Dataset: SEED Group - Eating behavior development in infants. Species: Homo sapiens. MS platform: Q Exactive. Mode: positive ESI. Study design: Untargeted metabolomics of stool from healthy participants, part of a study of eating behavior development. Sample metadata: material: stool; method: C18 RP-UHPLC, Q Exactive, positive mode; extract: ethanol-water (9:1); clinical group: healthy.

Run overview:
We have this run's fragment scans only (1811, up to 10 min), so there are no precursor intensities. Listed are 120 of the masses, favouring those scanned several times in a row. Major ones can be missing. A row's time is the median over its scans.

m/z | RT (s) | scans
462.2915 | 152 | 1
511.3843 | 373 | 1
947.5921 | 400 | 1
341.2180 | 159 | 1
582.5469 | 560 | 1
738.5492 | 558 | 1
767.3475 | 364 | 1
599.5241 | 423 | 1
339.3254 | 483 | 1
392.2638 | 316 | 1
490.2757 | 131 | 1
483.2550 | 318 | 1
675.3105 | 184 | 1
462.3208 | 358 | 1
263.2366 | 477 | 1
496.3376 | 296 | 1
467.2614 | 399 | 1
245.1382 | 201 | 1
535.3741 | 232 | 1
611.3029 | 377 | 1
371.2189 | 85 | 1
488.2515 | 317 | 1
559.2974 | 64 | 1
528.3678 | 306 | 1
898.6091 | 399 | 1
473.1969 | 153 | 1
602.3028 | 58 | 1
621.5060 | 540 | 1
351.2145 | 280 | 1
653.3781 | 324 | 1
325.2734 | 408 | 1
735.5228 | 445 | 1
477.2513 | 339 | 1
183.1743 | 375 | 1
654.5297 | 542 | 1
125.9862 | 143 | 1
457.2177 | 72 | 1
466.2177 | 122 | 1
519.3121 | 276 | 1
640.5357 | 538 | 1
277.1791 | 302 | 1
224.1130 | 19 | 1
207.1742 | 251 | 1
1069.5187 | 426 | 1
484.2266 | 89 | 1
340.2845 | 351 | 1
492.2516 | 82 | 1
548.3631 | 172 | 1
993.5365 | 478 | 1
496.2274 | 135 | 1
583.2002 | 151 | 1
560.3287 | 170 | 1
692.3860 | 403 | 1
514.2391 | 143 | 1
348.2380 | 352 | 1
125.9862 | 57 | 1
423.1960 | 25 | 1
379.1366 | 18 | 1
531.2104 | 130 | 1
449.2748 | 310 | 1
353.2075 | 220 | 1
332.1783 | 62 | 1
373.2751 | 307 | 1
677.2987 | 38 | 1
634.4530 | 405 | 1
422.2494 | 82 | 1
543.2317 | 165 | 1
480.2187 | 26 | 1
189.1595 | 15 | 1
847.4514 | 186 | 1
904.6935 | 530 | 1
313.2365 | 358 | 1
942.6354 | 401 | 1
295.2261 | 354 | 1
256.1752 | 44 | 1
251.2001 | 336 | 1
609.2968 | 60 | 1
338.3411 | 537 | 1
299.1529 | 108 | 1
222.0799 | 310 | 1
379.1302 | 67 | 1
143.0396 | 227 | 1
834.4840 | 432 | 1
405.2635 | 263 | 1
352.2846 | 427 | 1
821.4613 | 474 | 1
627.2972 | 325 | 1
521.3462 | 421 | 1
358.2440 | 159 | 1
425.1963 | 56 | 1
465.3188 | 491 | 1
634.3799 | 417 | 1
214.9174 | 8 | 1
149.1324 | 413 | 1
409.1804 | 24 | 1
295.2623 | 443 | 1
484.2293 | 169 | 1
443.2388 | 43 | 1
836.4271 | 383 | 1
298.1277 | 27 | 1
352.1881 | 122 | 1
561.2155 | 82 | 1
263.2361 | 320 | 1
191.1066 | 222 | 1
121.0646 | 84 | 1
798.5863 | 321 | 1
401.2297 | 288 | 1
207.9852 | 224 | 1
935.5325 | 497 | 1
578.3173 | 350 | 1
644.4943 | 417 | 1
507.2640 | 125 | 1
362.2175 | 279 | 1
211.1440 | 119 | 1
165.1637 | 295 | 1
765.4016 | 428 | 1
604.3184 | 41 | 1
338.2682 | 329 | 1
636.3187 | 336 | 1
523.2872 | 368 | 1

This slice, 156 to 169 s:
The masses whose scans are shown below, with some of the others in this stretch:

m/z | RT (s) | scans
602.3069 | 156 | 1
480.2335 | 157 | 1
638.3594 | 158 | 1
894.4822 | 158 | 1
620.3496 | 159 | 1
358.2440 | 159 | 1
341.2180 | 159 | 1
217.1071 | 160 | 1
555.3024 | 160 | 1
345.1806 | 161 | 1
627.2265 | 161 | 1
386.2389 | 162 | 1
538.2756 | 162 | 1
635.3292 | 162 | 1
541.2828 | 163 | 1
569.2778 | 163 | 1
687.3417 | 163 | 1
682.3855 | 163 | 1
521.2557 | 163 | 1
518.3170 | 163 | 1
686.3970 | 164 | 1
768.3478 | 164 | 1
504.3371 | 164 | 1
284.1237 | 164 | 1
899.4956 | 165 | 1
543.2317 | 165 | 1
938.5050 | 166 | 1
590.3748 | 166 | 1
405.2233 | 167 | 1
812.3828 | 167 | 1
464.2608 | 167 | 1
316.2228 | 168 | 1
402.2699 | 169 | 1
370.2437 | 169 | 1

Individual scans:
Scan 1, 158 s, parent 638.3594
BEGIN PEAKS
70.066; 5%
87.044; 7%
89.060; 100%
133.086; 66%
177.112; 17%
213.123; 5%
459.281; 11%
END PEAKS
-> Ion C26H56NO16+, likely [M+NH4]+ of C26H52O16; structure open. Likely class: Organooxygen compounds.
Fragment ions:
  459.281 = C20H43O11+ loss of C6H13NO5
  177.112 = C8H17O4+
  133.086 = C6H13O3+
  89.060 = C4H9O2+
  87.044 = C4H7O2+
Structure candidates for C26H52O16 [M+NH4]+, most likely first:
  OCCOCCOCCOCCOCCOCCOCCOCCOCCOCCOC1OC(CO)C(O)C(O)C1O (in silico), p=0.18
  OCCOCCOCCOCCOCCOCCOCCOCCOCCOCCOCC1OC(O)C(O)C(O)C1O, p=0.04
  not listed, p=0.78

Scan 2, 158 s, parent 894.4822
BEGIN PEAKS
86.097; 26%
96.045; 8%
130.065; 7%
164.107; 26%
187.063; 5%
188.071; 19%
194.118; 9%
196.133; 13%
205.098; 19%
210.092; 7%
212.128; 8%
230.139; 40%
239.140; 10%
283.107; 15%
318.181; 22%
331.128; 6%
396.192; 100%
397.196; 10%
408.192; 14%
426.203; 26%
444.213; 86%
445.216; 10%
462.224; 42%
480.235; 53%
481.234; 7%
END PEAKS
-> Small ions: 164.107 C10H14NO+, 130.065 C9H8N+, 96.045 C5H6NO+, 86.097 C5H12N+. Commonly read as 86.097 (leucine or isoleucine immonium), though other structures fit. No confident formula. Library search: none.

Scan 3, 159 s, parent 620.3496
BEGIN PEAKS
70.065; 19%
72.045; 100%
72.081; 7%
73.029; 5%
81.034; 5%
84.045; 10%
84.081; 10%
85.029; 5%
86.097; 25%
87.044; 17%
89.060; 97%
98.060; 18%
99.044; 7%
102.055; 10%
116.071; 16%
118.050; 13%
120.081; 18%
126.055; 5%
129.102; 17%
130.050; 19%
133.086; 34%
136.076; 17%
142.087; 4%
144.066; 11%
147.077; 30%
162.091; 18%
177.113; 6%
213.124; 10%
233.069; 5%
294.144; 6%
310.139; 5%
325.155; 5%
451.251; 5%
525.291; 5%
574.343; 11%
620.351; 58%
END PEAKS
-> Best ion formula, uncertain: C26H54NO15+. This ion alone may not settle the call.
Fragment ions:
  620.351 = precursor
  574.343 = C25H52NO13+ loss of CH2O2
  525.291 = C24H45O12+
  177.113 = C8H17O4+
  162.091 = C10H12NO+
  144.066 = C6H10NO3+
  142.087 = C7H12NO2+
  136.076 = C8H10NO+
  133.086 = C6H13O3+
  130.050 = C5H8NO3+
  126.055 = C6H8NO2+
  120.081 = C8H10N+
  118.050 = C4H8NO3+
  116.071 = C5H10NO2+
  102.055 = C4H8NO2+
  99.044 = C5H7O2+
  98.060 = C5H8NO+
  89.060 = C4H9O2+
  87.044 = C4H7O2+
  86.097 = C5H12N+
  85.029 = C4H5O2+
  84.081 = C5H10N+
  84.045 = C4H6NO+
  81.034 = C5H5O+
  73.029 = C3H5O2+
  72.081 = C4H10N+
  72.045 = C3H6NO+
  70.065 = C4H8N+

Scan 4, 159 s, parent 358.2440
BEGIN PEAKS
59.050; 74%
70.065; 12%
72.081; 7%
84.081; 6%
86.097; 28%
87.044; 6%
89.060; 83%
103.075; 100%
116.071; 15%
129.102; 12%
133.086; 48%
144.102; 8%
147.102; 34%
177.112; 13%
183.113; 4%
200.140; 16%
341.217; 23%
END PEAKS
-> The ion is C15H36NO8+.
Fragment ions:
  341.217 = C15H33O8+ loss of NH3
  177.112 = C8H17O4+
  147.102 = C7H15O3+
  133.086 = C6H13O3+
  103.075 = C5H11O2+
  89.060 = C4H9O2+
  87.044 = C4H7O2+
  59.050 = C3H7O+

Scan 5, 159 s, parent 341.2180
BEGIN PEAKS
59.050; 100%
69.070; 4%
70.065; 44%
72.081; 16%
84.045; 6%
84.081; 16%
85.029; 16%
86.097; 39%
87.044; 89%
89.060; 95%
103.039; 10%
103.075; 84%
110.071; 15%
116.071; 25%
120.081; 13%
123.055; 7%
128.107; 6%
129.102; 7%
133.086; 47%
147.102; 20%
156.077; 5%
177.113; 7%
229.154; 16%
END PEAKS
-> Tentative formulas, best first: C16H29N4O4+ 0.64. If right, neutral C16H28N4O4, [M+H]+. If C16H29N4O4+: assigned product ions: 229.154 C11H21N2O3+, 156.077 C6H10N3O2+, 147.102 C7H15O3+, 129.102 C6H13N2O+, 128.107 C7H14NO+, 123.055 C6H7N2O+, 120.081 C8H10N+, 116.071 C5H10NO2+, 110.071 C5H8N3+, 103.075 C5H11O2+, 103.039 C4H7O3+, 87.044 C4H7O2+, 86.097 C5H12N+, 85.029 C4H5O2+, 84.081 C5H10N+, 84.045 C4H6NO+, 72.081 C4H10N+, 70.065 C4H8N+, 69.070 C5H9+, 59.050 C3H7O+. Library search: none.

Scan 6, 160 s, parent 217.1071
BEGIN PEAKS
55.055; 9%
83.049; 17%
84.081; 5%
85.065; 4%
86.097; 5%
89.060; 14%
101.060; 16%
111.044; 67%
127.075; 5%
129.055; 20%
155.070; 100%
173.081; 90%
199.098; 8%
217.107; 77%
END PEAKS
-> Tentatively Lactone G (AA-DEG), O=C1CCCCC(=O)OCCOCCO1 (C10H16O5, [M+H]+).
Fragment ions:
  217.107 = precursor
  173.081 = C8H13O4+ loss of C2H4O
  155.070 = C8H11O3+ loss of C2H6O2
  129.055 = C6H9O3+ loss of C4H8O2
  127.075 = C7H11O2+ loss of C3H6O3
  111.044 = C6H7O2+ loss of C4H10O3
  101.060 = C5H9O2+ loss of C5H8O3
  89.060 = C4H9O2+ loss of C6H8O3
  85.065 = C5H9O+ loss of C5H8O4
  83.049 = C5H7O+ loss of C5H10O4
  55.055 = C4H7+ loss of C6H10O5
Structure candidates for C10H16O5 [M+H]+, most likely first:
  Lactone G (AA-DEG), O=C1CCCCC(=O)OCCOCCO1, p=0.62
  not listed, p=0.38

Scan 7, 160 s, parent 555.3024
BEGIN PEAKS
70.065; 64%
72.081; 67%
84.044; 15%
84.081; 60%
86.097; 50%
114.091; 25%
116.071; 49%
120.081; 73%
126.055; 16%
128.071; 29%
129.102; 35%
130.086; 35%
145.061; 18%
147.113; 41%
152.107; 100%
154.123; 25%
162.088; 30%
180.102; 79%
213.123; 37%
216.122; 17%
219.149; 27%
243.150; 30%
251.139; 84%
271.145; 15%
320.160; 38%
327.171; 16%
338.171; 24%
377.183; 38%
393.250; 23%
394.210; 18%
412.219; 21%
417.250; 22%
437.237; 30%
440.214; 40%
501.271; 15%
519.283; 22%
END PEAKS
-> Best ion formula, uncertain: C26H43N4O9+. This ion alone may not settle the call.
Fragment ions:
  519.283 = C26H39N4O7+ loss of 2 H2O
  501.271 = C26H37N4O6+ loss of 3 H2O
  440.214 = C21H32N2O8+•
  417.250 = C22H33N4O4+ loss of C4H10O5
  412.219 = C20H32N2O7+•
  394.210 = C20H30N2O6+•
  393.250 = C20H33N4O4+ loss of C6H10O5
  377.183 = C18H25N4O5+ loss of C8H18O4
  338.171 = C16H24N3O5+
  320.160 = C16H22N3O4+
  271.145 = C16H19N2O2+
  251.139 = C13H19N2O3+
  243.150 = C15H19N2O+
  219.149 = C13H19N2O+
  216.122 = C10H18NO4+
  213.123 = C10H17N2O3+
  180.102 = C10H14NO2+
  162.088 = C5H12N3O3+
  154.123 = C9H16NO+
  152.107 = C9H14NO+
  147.113 = C6H15N2O2+
  145.061 = C5H9N2O3+
  130.086 = C6H12NO2+
  129.102 = C6H13N2O+
  128.071 = C6H10NO2+
  126.055 = C6H8NO2+
  120.081 = C8H10N+
  116.071 = C5H10NO2+
  114.091 = C6H12NO+
  86.097 = C5H12N+
  84.081 = C5H10N+
  84.044 = C4H6NO+
  72.081 = C4H10N+
  70.065 = C4H8N+

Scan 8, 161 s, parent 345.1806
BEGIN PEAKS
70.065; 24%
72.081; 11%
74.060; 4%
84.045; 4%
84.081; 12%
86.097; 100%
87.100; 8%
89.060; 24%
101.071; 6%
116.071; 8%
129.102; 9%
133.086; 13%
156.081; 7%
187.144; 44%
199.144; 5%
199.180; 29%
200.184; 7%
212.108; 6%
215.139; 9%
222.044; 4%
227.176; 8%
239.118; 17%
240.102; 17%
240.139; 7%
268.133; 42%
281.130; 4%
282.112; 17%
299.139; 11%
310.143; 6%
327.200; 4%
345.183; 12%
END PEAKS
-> Best ion formula, uncertain: C19H25N2O4+.
Fragment ions:
  345.183 = precursor
  310.143 = C19H20NO3+ loss of H2O + NH3
  299.139 = C17H19N2O3+ loss of C2H6O
  282.112 = C17H16NO3+
  281.130 = C17H17N2O2+
  268.133 = C17H18NO2+ loss of C2H7NO2
  240.139 = C16H18NO+ loss of C3H7NO3
  240.102 = C15H14NO2+ loss of C4H11NO2
  239.118 = C15H15N2O+ loss of C4H10O3
  215.139 = C10H19N2O3+ loss of C9H6O
  212.108 = C14H14NO+ loss of C5H11NO3
  199.144 = C10H19N2O2+ loss of C9H6O2
  187.144 = C9H19N2O2+ loss of C10H6O2
  156.081 = C11H10N+ loss of C8H15NO4
  129.102 = C6H13N2O+
  116.071 = C5H10NO2+
  101.071 = C4H9N2O+
  86.097 = C5H12N+
  84.081 = C5H10N+
  84.045 = C4H6NO+
  74.060 = C3H8NO+
  72.081 = C4H10N+
  70.065 = C4H8N+
Structure candidates for C19H21NO4 [M+NH4]+, most likely first:
  Naloxone, C=CCN1CCC23c4c5ccc(O)c4OC2C(=O)CCC3(O)C1C5, p=0.14
  not listed, p=0.86

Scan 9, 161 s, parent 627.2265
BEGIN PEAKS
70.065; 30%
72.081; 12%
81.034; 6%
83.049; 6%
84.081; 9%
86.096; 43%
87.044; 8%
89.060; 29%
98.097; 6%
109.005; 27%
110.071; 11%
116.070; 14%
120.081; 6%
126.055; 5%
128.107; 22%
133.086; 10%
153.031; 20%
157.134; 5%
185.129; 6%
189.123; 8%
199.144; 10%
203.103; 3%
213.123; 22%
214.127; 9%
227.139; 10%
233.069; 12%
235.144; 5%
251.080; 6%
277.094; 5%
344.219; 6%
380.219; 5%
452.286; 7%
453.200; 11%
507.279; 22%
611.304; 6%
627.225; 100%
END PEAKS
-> Small ions: 157.134 C8H17N2O+, 128.107 C7H14NO+, 126.055 C6H8NO2+, 120.081 C8H10N+, 116.070 C5H10NO2+, 110.071 C5H8N3+, 98.097 C6H12N+, 89.060 C4H9O2+, 87.044 C4H7O2+, 86.096 C5H12N+, 84.081 C5H10N+, 83.049 C5H7O+, 81.034 C5H5O+, 72.081 C4H10N+, 70.065 C4H8N+. Commonly read as 110.071 (histidine immonium), 89.060 (polyethylene glycol unit), 86.096 (leucine or isoleucine immonium), though other structures fit. No confident formula. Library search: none.

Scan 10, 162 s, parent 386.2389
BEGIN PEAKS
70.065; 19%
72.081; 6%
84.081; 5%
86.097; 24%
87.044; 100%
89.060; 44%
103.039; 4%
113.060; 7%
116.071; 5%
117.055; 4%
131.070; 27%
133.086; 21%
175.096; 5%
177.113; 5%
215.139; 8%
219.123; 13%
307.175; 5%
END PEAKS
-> The ion is C16H36NO9+.
Fragment ions:
  307.175 = C14H27O7+
  177.113 = C8H17O4+
  175.096 = C8H15O4+
  133.086 = C6H13O3+
  131.070 = C6H11O3+
  117.055 = C5H9O3+
  113.060 = C6H9O2+
  103.039 = C4H7O3+
  89.060 = C4H9O2+
  87.044 = C4H7O2+

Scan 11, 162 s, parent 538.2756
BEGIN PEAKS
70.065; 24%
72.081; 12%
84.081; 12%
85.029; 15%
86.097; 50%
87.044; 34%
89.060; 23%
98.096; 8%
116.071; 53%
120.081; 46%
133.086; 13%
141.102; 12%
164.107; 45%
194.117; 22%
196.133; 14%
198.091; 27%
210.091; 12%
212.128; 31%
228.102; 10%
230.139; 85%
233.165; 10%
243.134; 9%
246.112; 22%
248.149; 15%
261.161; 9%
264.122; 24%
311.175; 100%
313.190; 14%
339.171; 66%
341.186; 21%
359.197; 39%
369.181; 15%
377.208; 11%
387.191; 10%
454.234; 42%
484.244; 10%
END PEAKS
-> Ion C26H40N3O9+, likely [M+H]+ of C26H39N3O9; structure open.
Fragment ions:
  484.244 = C26H34N3O6+ loss of 3 H2O
  454.234 = C25H32N3O5+
  387.191 = C21H27N2O5+ loss of C5H13NO4
  377.208 = C20H29N2O5+ loss of C6H11NO4
  359.197 = C20H27N2O4+ loss of C6H13NO5
  341.186 = C20H25N2O3+ loss of C6H15NO6
  313.190 = C19H25N2O2+
  311.175 = C19H23N2O2+
  264.122 = C14H18NO4+
  248.149 = C11H22NO5+
  246.112 = C14H16NO3+
  243.134 = C11H19N2O4+
  233.165 = C14H21N2O+
  230.139 = C11H20NO4+
  228.102 = C14H14NO2+
  212.128 = C11H18NO3+
  210.091 = C14H12NO+
  198.091 = C13H12NO+
  196.133 = C11H18NO2+
  194.117 = C11H16NO2+
  164.107 = C10H14NO+
  141.102 = C7H13N2O+
  133.086 = C6H13O3+
  120.081 = C8H10N+
  116.071 = C5H10NO2+
  98.096 = C6H12N+
  89.060 = C4H9O2+
  87.044 = C4H7O2+
  86.097 = C5H12N+
  85.029 = C4H5O2+
  84.081 = C5H10N+
  72.081 = C4H10N+
  70.065 = C4H8N+
Structure candidates for C26H39N3O9 [M+H]+, most likely first:
  CC(C)CC(NCC(=O)C(O)C(O)C(O)CO)C(=O)NC(Cc1ccccc1)C(=O)N1CCCC1C(=O)O (in silico), p=0.10
  not listed, p=0.90

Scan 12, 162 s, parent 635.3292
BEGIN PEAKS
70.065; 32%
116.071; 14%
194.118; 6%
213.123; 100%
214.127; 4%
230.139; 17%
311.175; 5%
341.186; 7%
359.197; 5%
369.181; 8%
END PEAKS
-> Ion C31H47N4O10+, likely [M+H]+ of C31H46N4O10; structure open.
Fragment ions:
  369.181 = C21H25N2O4+
  359.197 = C20H27N2O4+
  341.186 = C20H25N2O3+
  311.175 = C19H23N2O2+
  230.139 = C11H20NO4+
  213.123 = C10H17N2O3+
  194.118 = C11H16NO2+
  116.071 = C5H10NO2+
  70.065 = C4H8N+
Structure candidates for C31H46N4O10 [M+H]+, most likely first:
  CC(C)CC(NCC(=O)C(O)C(O)C(O)CO)C(=O)NC(Cc1ccccc1)C(=O)N1CCCC1C(=O)N1CCCC1C(=O)O (in silico), p=0.11
  not listed, p=0.89

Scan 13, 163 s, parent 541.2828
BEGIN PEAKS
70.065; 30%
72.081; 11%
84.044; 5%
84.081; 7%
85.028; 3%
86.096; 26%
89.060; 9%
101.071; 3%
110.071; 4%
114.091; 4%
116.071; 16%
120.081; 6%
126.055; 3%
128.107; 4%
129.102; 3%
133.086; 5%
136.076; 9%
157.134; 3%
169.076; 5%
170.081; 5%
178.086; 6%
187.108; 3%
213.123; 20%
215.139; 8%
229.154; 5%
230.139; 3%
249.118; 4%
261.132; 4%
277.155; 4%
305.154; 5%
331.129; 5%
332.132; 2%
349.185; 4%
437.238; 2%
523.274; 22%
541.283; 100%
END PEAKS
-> Losses from the precursor: H2O to 523.274. Small ions: 170.081 C8H12NO3+, 157.134 C8H17N2O+, 136.076 C8H10NO+, 133.086 C6H13O3+, 129.102 C6H13N2O+, 128.107 C7H14NO+, 126.055 C6H8NO2+, 120.081 C8H10N+, 116.071 C5H10NO2+, 114.091 C6H12NO+, 110.071 C5H8N3+, 101.071 C4H9N2O+, 89.060 C4H9O2+, 86.096 C5H12N+, 85.028 C4H5O2+, 84.081 C5H10N+, 84.044 C4H6NO+, 72.081 C4H10N+, 70.065 C4H8N+. Commonly read as 136.076 (tyrosine immonium), 133.086 (polyethylene glycol unit), 120.081 (phenylalanine immonium), though other structures fit. No confident formula. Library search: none.

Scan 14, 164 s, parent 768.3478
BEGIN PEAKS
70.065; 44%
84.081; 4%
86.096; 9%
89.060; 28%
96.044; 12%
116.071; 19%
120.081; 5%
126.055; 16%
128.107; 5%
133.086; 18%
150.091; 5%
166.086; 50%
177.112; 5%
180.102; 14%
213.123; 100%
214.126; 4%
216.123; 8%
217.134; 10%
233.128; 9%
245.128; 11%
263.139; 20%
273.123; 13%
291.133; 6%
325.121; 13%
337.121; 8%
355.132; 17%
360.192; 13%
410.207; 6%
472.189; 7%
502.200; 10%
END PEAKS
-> Small ions: 133.086 C6H13O3+, 126.055 C6H8NO2+, 120.081 C8H10N+, 116.071 C5H10NO2+, 96.044 C5H6NO+, 89.060 C4H9O2+, 86.096 C5H12N+, 70.065 C4H8N+. Commonly read as 133.086 (polyethylene glycol unit), 89.060 (polyethylene glycol unit), 70.065 (proline immonium), though other structures fit. No confident formula. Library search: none.

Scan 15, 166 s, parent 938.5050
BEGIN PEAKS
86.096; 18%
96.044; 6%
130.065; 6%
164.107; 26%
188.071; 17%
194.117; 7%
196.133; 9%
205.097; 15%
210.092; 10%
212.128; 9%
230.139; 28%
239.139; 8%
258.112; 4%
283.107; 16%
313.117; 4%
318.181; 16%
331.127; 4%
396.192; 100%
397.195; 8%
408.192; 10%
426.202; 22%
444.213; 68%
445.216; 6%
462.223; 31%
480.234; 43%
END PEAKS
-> Small ions: 164.107 C10H14NO+, 130.065 C9H8N+, 96.044 C5H6NO+, 86.096 C5H12N+. Commonly read as 86.096 (leucine or isoleucine immonium), though other structures fit. No confident formula. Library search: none.

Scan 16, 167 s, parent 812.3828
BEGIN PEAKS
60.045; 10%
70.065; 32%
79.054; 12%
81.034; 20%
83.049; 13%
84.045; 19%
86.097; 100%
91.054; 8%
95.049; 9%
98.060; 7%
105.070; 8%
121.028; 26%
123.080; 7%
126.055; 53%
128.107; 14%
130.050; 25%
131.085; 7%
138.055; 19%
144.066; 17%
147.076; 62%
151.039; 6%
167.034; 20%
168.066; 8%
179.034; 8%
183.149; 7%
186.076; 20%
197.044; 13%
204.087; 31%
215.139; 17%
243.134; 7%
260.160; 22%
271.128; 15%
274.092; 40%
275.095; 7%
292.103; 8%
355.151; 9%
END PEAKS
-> Small ions: 168.066 C8H10NO3+, 147.076 C5H11N2O3+, 144.066 C6H10NO3+, 138.055 C7H8NO2+, 131.085 C10H11+, 130.050 C5H8NO3+, 128.107 C7H14NO+, 126.055 C6H8NO2+, 123.080 C8H11O+, 105.070 C8H9+, 98.060 C5H8NO+, 95.049 C6H7O+, 91.054 C7H7+, 86.097 C5H12N+, 84.045 C4H6NO+, 83.049 C5H7O+, 81.034 C5H5O+, 79.054 C6H7+, 70.065 C4H8N+, 60.045 C2H6NO+. Commonly read as 86.097 (leucine or isoleucine immonium), 84.045 (glutamate or glutamine fragment), 70.065 (proline immonium), though other structures fit. No confident formula. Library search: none.

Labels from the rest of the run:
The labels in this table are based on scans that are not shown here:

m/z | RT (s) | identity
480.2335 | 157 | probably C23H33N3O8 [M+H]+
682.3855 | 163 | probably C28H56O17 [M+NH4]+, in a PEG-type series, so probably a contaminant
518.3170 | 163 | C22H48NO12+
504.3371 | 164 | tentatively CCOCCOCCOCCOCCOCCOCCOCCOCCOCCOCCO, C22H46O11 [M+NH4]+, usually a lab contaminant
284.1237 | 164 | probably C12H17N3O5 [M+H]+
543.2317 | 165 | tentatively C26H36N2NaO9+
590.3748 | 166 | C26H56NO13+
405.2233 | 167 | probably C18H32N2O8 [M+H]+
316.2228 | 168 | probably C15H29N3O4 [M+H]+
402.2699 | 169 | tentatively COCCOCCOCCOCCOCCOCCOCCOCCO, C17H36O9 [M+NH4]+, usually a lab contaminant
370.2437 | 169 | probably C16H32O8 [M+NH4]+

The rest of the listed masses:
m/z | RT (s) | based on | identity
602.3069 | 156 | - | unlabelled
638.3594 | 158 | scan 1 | probably C26H52O16 [M+NH4]+, in a PEG-type series, so probably a contaminant
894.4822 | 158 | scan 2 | unlabelled
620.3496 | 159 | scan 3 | tentatively C26H54NO15+
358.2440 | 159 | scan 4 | C15H36NO8+
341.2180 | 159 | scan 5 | unlabelled
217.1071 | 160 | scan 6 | tentatively Lactone G (AA-DEG), C10H16O5 [M+H]+, usually a lab contaminant
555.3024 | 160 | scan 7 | tentatively C26H43N4O9+
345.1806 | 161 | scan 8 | tentatively C19H25N2O4+
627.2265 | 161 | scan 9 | unlabelled
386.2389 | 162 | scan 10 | C16H36NO9+
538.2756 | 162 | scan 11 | probably C26H39N3O9 [M+H]+
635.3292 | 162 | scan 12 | probably C31H46N4O10 [M+H]+
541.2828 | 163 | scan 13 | unlabelled
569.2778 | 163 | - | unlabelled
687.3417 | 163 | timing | probably [M+Na]+ of the molecule that gives 682.3855 (C28H56O17), in a PEG-type series, so probably a contaminant
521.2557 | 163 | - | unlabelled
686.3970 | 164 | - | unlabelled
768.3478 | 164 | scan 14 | unlabelled
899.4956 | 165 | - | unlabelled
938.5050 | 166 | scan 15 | unlabelled
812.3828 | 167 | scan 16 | unlabelled
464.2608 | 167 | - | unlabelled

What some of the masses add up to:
- At 163 s, 2 masses probably come from one molecule, C28H56O17, in a PEG-type series, so probably a contaminant: 682.3855 [M+NH4]+ and 687.3417 [M+Na]+.